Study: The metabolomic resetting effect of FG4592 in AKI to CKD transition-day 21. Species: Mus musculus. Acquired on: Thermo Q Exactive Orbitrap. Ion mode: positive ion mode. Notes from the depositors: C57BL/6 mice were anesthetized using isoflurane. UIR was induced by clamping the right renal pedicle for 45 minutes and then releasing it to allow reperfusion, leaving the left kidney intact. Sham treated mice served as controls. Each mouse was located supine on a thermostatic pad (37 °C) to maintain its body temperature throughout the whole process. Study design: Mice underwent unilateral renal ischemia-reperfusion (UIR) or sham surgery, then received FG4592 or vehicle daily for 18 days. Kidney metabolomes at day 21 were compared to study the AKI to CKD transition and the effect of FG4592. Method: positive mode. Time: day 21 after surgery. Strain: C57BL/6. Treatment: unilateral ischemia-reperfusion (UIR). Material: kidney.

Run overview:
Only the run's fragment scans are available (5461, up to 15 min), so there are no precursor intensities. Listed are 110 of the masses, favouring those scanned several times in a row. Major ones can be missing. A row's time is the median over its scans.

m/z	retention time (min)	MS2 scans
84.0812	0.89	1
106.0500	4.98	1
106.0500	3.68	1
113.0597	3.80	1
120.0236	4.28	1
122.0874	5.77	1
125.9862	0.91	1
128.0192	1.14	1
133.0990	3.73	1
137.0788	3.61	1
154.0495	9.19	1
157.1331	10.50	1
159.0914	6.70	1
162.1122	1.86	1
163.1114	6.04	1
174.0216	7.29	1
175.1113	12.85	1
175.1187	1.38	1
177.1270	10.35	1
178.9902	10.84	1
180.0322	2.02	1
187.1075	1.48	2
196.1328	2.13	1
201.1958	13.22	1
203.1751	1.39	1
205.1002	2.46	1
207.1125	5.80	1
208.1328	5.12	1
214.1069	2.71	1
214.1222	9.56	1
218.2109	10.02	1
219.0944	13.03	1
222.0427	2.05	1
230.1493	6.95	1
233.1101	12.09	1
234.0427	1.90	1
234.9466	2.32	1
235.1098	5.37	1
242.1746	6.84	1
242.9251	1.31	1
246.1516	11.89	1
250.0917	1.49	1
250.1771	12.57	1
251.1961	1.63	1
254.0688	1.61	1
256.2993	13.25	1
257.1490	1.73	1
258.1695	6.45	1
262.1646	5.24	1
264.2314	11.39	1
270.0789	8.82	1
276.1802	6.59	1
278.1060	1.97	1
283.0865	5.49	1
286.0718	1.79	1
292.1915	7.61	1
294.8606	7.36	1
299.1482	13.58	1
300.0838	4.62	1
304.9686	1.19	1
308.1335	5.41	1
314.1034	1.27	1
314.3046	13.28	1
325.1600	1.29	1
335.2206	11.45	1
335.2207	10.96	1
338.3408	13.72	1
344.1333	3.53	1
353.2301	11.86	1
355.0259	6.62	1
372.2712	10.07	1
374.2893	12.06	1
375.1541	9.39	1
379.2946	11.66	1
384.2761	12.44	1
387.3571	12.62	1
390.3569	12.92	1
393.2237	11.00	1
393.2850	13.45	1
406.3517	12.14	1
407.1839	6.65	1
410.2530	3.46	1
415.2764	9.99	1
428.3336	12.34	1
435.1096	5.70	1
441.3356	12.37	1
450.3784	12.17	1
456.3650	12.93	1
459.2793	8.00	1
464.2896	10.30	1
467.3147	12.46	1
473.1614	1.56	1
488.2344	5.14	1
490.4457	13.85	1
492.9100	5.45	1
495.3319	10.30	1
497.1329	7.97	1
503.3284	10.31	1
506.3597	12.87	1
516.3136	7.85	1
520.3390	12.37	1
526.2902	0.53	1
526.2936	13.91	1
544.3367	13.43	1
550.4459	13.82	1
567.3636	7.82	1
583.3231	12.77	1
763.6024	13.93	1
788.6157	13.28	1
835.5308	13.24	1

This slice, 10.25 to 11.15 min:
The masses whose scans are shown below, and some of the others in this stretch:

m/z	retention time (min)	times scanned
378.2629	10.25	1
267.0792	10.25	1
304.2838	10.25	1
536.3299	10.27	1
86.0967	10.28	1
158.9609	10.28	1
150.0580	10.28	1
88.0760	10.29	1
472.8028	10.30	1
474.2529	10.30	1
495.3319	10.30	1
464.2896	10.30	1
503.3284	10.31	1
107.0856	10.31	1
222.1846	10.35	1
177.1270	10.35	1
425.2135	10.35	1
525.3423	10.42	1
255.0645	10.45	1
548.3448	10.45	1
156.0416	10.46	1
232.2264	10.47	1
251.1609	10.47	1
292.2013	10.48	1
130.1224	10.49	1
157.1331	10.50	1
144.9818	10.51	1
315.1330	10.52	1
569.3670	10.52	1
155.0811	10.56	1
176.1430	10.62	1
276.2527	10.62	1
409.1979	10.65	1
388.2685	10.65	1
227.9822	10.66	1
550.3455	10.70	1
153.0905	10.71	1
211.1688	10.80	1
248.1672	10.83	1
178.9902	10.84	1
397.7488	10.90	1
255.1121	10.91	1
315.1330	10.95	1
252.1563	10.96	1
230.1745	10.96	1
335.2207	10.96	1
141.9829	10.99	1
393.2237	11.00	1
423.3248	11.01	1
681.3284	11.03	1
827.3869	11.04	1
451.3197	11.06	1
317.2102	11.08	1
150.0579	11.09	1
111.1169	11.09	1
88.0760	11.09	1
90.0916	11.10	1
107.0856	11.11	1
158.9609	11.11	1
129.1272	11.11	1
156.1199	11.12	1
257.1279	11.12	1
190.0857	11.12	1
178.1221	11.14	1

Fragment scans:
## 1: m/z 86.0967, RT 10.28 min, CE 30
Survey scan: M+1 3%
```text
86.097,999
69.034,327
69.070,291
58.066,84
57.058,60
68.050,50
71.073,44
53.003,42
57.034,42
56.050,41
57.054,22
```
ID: Precursor loses NH3 to 69.070, C2H4 to 58.066. Small ions: 69.070 C5H9+.

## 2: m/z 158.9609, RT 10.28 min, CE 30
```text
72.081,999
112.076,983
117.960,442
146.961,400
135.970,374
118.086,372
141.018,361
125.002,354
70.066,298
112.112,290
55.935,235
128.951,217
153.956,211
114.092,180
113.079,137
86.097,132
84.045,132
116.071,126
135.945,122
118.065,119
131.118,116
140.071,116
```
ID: Precursor loses CH2O to 128.951.

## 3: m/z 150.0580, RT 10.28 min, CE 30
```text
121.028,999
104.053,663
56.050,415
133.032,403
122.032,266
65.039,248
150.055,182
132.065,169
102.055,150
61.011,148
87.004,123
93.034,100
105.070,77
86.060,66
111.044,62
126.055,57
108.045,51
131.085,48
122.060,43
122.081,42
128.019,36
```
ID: Precursor loses NH3 to 133.032, CH2O2 to 104.053. Small ions: 102.055 C4H8NO2+, 86.060 C4H8NO+. The spectrum may be mixed.

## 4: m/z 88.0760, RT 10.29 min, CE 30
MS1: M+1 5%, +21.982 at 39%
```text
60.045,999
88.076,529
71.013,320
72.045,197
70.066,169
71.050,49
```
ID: C4H10NO+; most likely C4H9NO as [M+H]+. No structure assigned. (p = 0.77).
Annotated peaks: 88.076 C4H10NO+ (precursor); 72.045 C3H6NO+ (CH4 lost); 71.050 C4H7O+ (NH3 lost); 70.066 C4H8N+ (H2O lost); 60.045 C2H6NO+ (C2H4 lost)
Possible structures for C4H9NO [M+H]+ (probability): N-ethylacetamide, CCNC(C)=O (0.37); Butyramide, CCCC(N)=O (0.08); not listed (0.55)

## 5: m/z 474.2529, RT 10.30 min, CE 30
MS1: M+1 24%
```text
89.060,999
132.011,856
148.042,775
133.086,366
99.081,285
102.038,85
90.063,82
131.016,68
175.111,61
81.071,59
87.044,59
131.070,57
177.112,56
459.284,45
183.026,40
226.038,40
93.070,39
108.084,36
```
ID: Best ion formula, uncertain: C19H40NO12+. This spectrum alone may not be enough to confirm it. (p = 0.53).
Annotated peaks: 177.112 C8H17O4+; 133.086 C6H13O3+; 131.070 C6H11O3+; 99.081 C6H11O+; 89.060 C4H9O2+; 87.044 C4H7O2+; 81.071 C6H9+

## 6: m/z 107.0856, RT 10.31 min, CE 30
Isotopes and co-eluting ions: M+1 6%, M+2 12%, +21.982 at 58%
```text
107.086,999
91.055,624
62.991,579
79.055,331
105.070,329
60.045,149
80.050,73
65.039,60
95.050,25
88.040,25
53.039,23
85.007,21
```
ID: Ion formula C8H11+; adduct and structure open.

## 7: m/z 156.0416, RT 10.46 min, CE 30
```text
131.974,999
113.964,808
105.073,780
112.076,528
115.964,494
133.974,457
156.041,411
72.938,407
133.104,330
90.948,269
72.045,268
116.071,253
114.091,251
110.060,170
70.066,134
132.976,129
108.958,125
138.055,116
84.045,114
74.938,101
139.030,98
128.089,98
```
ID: Small ions: 84.045 C4H6NO+, 72.045 C3H6NO+. The spectrum may be mixed.

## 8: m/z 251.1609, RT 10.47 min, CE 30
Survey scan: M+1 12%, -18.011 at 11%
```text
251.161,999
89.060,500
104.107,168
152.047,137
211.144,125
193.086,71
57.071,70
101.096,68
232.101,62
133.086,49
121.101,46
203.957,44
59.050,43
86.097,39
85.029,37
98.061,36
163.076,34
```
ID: Small ions: 133.086 C6H13O3+, 104.107 C5H14NO+, 101.096 C6H13O+, 89.060 C4H9O2+, 86.097 C5H12N+, 85.029 C4H5O2+.

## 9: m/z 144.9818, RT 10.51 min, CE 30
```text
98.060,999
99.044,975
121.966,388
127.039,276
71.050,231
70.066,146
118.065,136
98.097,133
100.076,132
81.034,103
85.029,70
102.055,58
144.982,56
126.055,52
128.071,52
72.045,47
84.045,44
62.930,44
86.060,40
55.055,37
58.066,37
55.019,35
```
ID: Not annotated. The spectrum may be mixed.

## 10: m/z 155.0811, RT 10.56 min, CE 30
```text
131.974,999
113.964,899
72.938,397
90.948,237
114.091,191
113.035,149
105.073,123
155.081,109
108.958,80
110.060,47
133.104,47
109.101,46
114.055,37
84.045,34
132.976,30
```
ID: Best ion formula, uncertain: C7H11N2O2+. This ion alone may not settle the call. Much of the strong signal is not assigned to this ion. The spectrum may be mixed.

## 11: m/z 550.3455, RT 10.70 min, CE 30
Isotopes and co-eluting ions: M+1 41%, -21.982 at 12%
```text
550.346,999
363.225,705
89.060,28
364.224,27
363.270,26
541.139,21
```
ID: Best ion formula, uncertain: C27H49N3NaO7+. (p = 0.67)

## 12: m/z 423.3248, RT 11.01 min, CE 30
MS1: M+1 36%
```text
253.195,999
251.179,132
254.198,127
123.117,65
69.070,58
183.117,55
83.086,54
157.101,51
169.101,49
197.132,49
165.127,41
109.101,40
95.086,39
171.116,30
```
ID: Ion formula C29H43O2+; adduct and structure open.

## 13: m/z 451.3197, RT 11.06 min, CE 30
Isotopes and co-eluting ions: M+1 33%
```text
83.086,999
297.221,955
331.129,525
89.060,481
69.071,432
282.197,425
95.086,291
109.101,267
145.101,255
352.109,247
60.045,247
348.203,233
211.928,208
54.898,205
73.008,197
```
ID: Best ion formula, uncertain: C30H43O3+.

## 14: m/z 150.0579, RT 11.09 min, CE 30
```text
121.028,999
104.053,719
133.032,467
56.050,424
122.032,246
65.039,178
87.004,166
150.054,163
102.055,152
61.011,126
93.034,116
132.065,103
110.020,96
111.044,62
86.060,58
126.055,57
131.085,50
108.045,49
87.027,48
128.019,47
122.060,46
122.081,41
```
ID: Precursor loses NH3 to 133.032, CH2O2 to 104.053. Small ions: 102.055 C4H8NO2+, 86.060 C4H8NO+. The spectrum may be mixed.

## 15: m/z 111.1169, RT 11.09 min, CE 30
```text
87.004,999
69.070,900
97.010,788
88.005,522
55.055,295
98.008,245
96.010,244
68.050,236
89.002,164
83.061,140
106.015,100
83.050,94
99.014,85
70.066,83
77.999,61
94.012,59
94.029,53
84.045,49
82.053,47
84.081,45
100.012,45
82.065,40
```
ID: Best ion formula, uncertain: C8H15+. Much of the strong signal is not assigned to this ion. The spectrum may be mixed.

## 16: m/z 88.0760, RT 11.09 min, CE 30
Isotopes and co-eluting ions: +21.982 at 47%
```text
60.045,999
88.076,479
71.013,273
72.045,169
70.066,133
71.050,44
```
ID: C4H10NO+; most likely C4H9NO as [M+H]+. No structure assigned. (p = 0.77).
Annotated peaks: 88.076 C4H10NO+ (precursor); 72.045 C3H6NO+ (CH4 lost); 71.050 C4H7O+ (NH3 lost); 70.066 C4H8N+ (H2O lost); 60.045 C2H6NO+ (C2H4 lost)
Possible structures for C4H9NO [M+H]+ (probability): N-ethylacetamide, CCNC(C)=O (0.37); Butyramide, CCCC(N)=O (0.08); not listed (0.55)

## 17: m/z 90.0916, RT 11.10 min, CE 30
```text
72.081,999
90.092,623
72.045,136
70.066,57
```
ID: [M+H]+ of C4H11NO, probably Dimethylethanolamine, CN(C)CCO. (p = 0.76) Likely class: Organonitrogen compounds. The spectrum may be mixed.
Annotated peaks: 90.092 C4H12NO+ (precursor); 72.081 C4H10N+ (H2O lost)
Possible structures for C4H11NO [M+H]+ (probability): Dimethylethanolamine, CN(C)CCO (0.76); not listed (0.24)

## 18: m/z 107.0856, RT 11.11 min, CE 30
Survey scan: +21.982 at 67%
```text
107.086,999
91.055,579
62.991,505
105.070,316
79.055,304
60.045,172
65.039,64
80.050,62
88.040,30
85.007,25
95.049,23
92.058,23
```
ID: Ion formula C8H11+; adduct and structure open.

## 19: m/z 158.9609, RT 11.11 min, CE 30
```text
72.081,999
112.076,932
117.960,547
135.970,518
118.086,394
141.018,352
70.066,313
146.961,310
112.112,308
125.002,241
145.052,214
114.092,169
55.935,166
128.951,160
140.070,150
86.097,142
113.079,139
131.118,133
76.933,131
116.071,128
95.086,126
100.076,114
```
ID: Unassigned. The spectrum may be mixed.

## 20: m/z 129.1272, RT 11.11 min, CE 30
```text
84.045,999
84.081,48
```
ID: Best ion formula, uncertain: C8H17O+. Much of the strong signal is not assigned to this ion. The spectrum may be mixed.

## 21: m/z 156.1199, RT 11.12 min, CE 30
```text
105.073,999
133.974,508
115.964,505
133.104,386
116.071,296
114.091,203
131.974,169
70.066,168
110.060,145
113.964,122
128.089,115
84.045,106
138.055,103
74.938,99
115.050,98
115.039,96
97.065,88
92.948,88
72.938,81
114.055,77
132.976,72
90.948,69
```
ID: Unknown. The spectrum may be mixed.

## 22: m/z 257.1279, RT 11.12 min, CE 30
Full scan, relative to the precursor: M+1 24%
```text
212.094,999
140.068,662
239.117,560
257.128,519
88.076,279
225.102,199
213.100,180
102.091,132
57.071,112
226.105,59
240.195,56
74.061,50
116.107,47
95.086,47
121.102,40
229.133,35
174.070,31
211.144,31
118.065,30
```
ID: Best ion formula, uncertain: C15H17N2O2+. (p = 0.65).
Annotated peaks: 257.128 C15H17N2O2+ (precursor); 239.117 C15H15N2O+ (H2O lost); 225.102 C14H13N2O+ (CH4O lost); 212.094 C13H12N2O+•; 121.102 C9H13+; 102.091 C5H12NO+; 95.086 C7H11+; 88.076 C4H10NO+; 74.061 C3H8NO+; 57.071 C4H9+

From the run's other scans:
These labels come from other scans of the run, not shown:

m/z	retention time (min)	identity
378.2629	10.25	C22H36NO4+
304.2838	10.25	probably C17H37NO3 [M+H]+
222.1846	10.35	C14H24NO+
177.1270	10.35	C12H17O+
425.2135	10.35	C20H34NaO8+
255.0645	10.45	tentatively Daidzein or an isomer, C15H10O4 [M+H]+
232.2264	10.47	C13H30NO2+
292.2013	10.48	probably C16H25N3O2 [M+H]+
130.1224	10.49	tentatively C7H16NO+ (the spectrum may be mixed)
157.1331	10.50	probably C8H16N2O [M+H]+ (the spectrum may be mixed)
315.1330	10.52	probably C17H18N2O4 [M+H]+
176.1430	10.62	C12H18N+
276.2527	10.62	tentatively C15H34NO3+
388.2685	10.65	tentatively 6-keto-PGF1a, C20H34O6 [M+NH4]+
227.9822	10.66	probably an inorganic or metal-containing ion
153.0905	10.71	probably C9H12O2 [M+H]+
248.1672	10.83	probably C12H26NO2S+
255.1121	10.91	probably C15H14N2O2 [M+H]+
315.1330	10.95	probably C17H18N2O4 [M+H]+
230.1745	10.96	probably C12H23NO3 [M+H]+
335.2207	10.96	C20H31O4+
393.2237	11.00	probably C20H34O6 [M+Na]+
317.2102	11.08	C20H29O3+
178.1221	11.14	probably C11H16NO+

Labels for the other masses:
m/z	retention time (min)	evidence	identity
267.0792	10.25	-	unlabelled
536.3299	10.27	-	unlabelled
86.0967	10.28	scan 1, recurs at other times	unlabelled (perhaps background, or a peak's tail)
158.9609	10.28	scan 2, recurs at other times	unlabelled (perhaps background, or a peak's tail)
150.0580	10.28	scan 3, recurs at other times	unlabelled (perhaps background, or a peak's tail)
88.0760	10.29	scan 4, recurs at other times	probably C4H9NO [M+H]+ (perhaps background, or a peak's tail)
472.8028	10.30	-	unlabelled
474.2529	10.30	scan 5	tentatively C19H40NO12+
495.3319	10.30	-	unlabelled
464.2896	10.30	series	likely a PEG-type polymer or detergent, one of a series with steps of C2H4O
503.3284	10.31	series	likely a PEG-type polymer or detergent, one of a series with steps of C2H4O
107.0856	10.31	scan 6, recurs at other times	probably C8H11+ (perhaps background, or a peak's tail)
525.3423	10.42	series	likely a PEG-type polymer or detergent, one of a series with steps of C2H4O
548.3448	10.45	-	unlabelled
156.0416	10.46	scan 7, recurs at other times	unlabelled (perhaps background, or a peak's tail)
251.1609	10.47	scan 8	unlabelled
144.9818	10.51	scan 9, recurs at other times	unlabelled (perhaps background, or a peak's tail)
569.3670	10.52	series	likely a PEG-type polymer or detergent, one of a series with steps of C2H4O
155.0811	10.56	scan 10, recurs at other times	tentatively C7H11N2O2+ (the spectrum may be mixed) (perhaps background, or a peak's tail)
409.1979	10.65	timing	probably [M+K]+ of the molecule that gives 388.2685 (tentatively 6-keto-PGF1a)
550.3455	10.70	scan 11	tentatively C27H49N3NaO7+
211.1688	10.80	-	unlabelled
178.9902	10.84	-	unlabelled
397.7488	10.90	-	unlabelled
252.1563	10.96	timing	probably [M+Na]+ of the molecule that gives 230.1745 (C12H23NO3)
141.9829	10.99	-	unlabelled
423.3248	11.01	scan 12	probably C29H43O2+
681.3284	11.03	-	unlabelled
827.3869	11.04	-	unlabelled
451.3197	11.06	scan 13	tentatively C30H43O3+
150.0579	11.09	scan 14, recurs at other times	unlabelled (perhaps background, or a peak's tail)
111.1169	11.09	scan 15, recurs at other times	tentatively C8H15+ (the spectrum may be mixed) (perhaps background, or a peak's tail)
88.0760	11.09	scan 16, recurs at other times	probably C4H9NO [M+H]+ (perhaps background, or a peak's tail)
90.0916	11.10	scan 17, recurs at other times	likely Dimethylethanolamine, C4H11NO [M+H]+ (the spectrum may be mixed) (perhaps background, or a peak's tail)
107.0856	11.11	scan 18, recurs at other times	probably C8H11+ (perhaps background, or a peak's tail)
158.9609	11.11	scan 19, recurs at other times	unlabelled (perhaps background, or a peak's tail)
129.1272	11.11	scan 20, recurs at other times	tentatively C8H17O+ (the spectrum may be mixed) (perhaps background, or a peak's tail)
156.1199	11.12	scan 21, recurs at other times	unlabelled (perhaps background, or a peak's tail)
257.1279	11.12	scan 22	tentatively C15H17N2O2+
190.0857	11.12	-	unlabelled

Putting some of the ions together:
- At 10.65 min, 2 masses probably come from one molecule, tentatively 6-keto-PGF1a (C20H34O6): 388.2685 [M+NH4]+ and 409.1979 [M+K]+.
- At 10.96 min, 2 masses probably come from one molecule, C12H23NO3: 230.1745 [M+H]+ and 252.1563 [M+Na]+.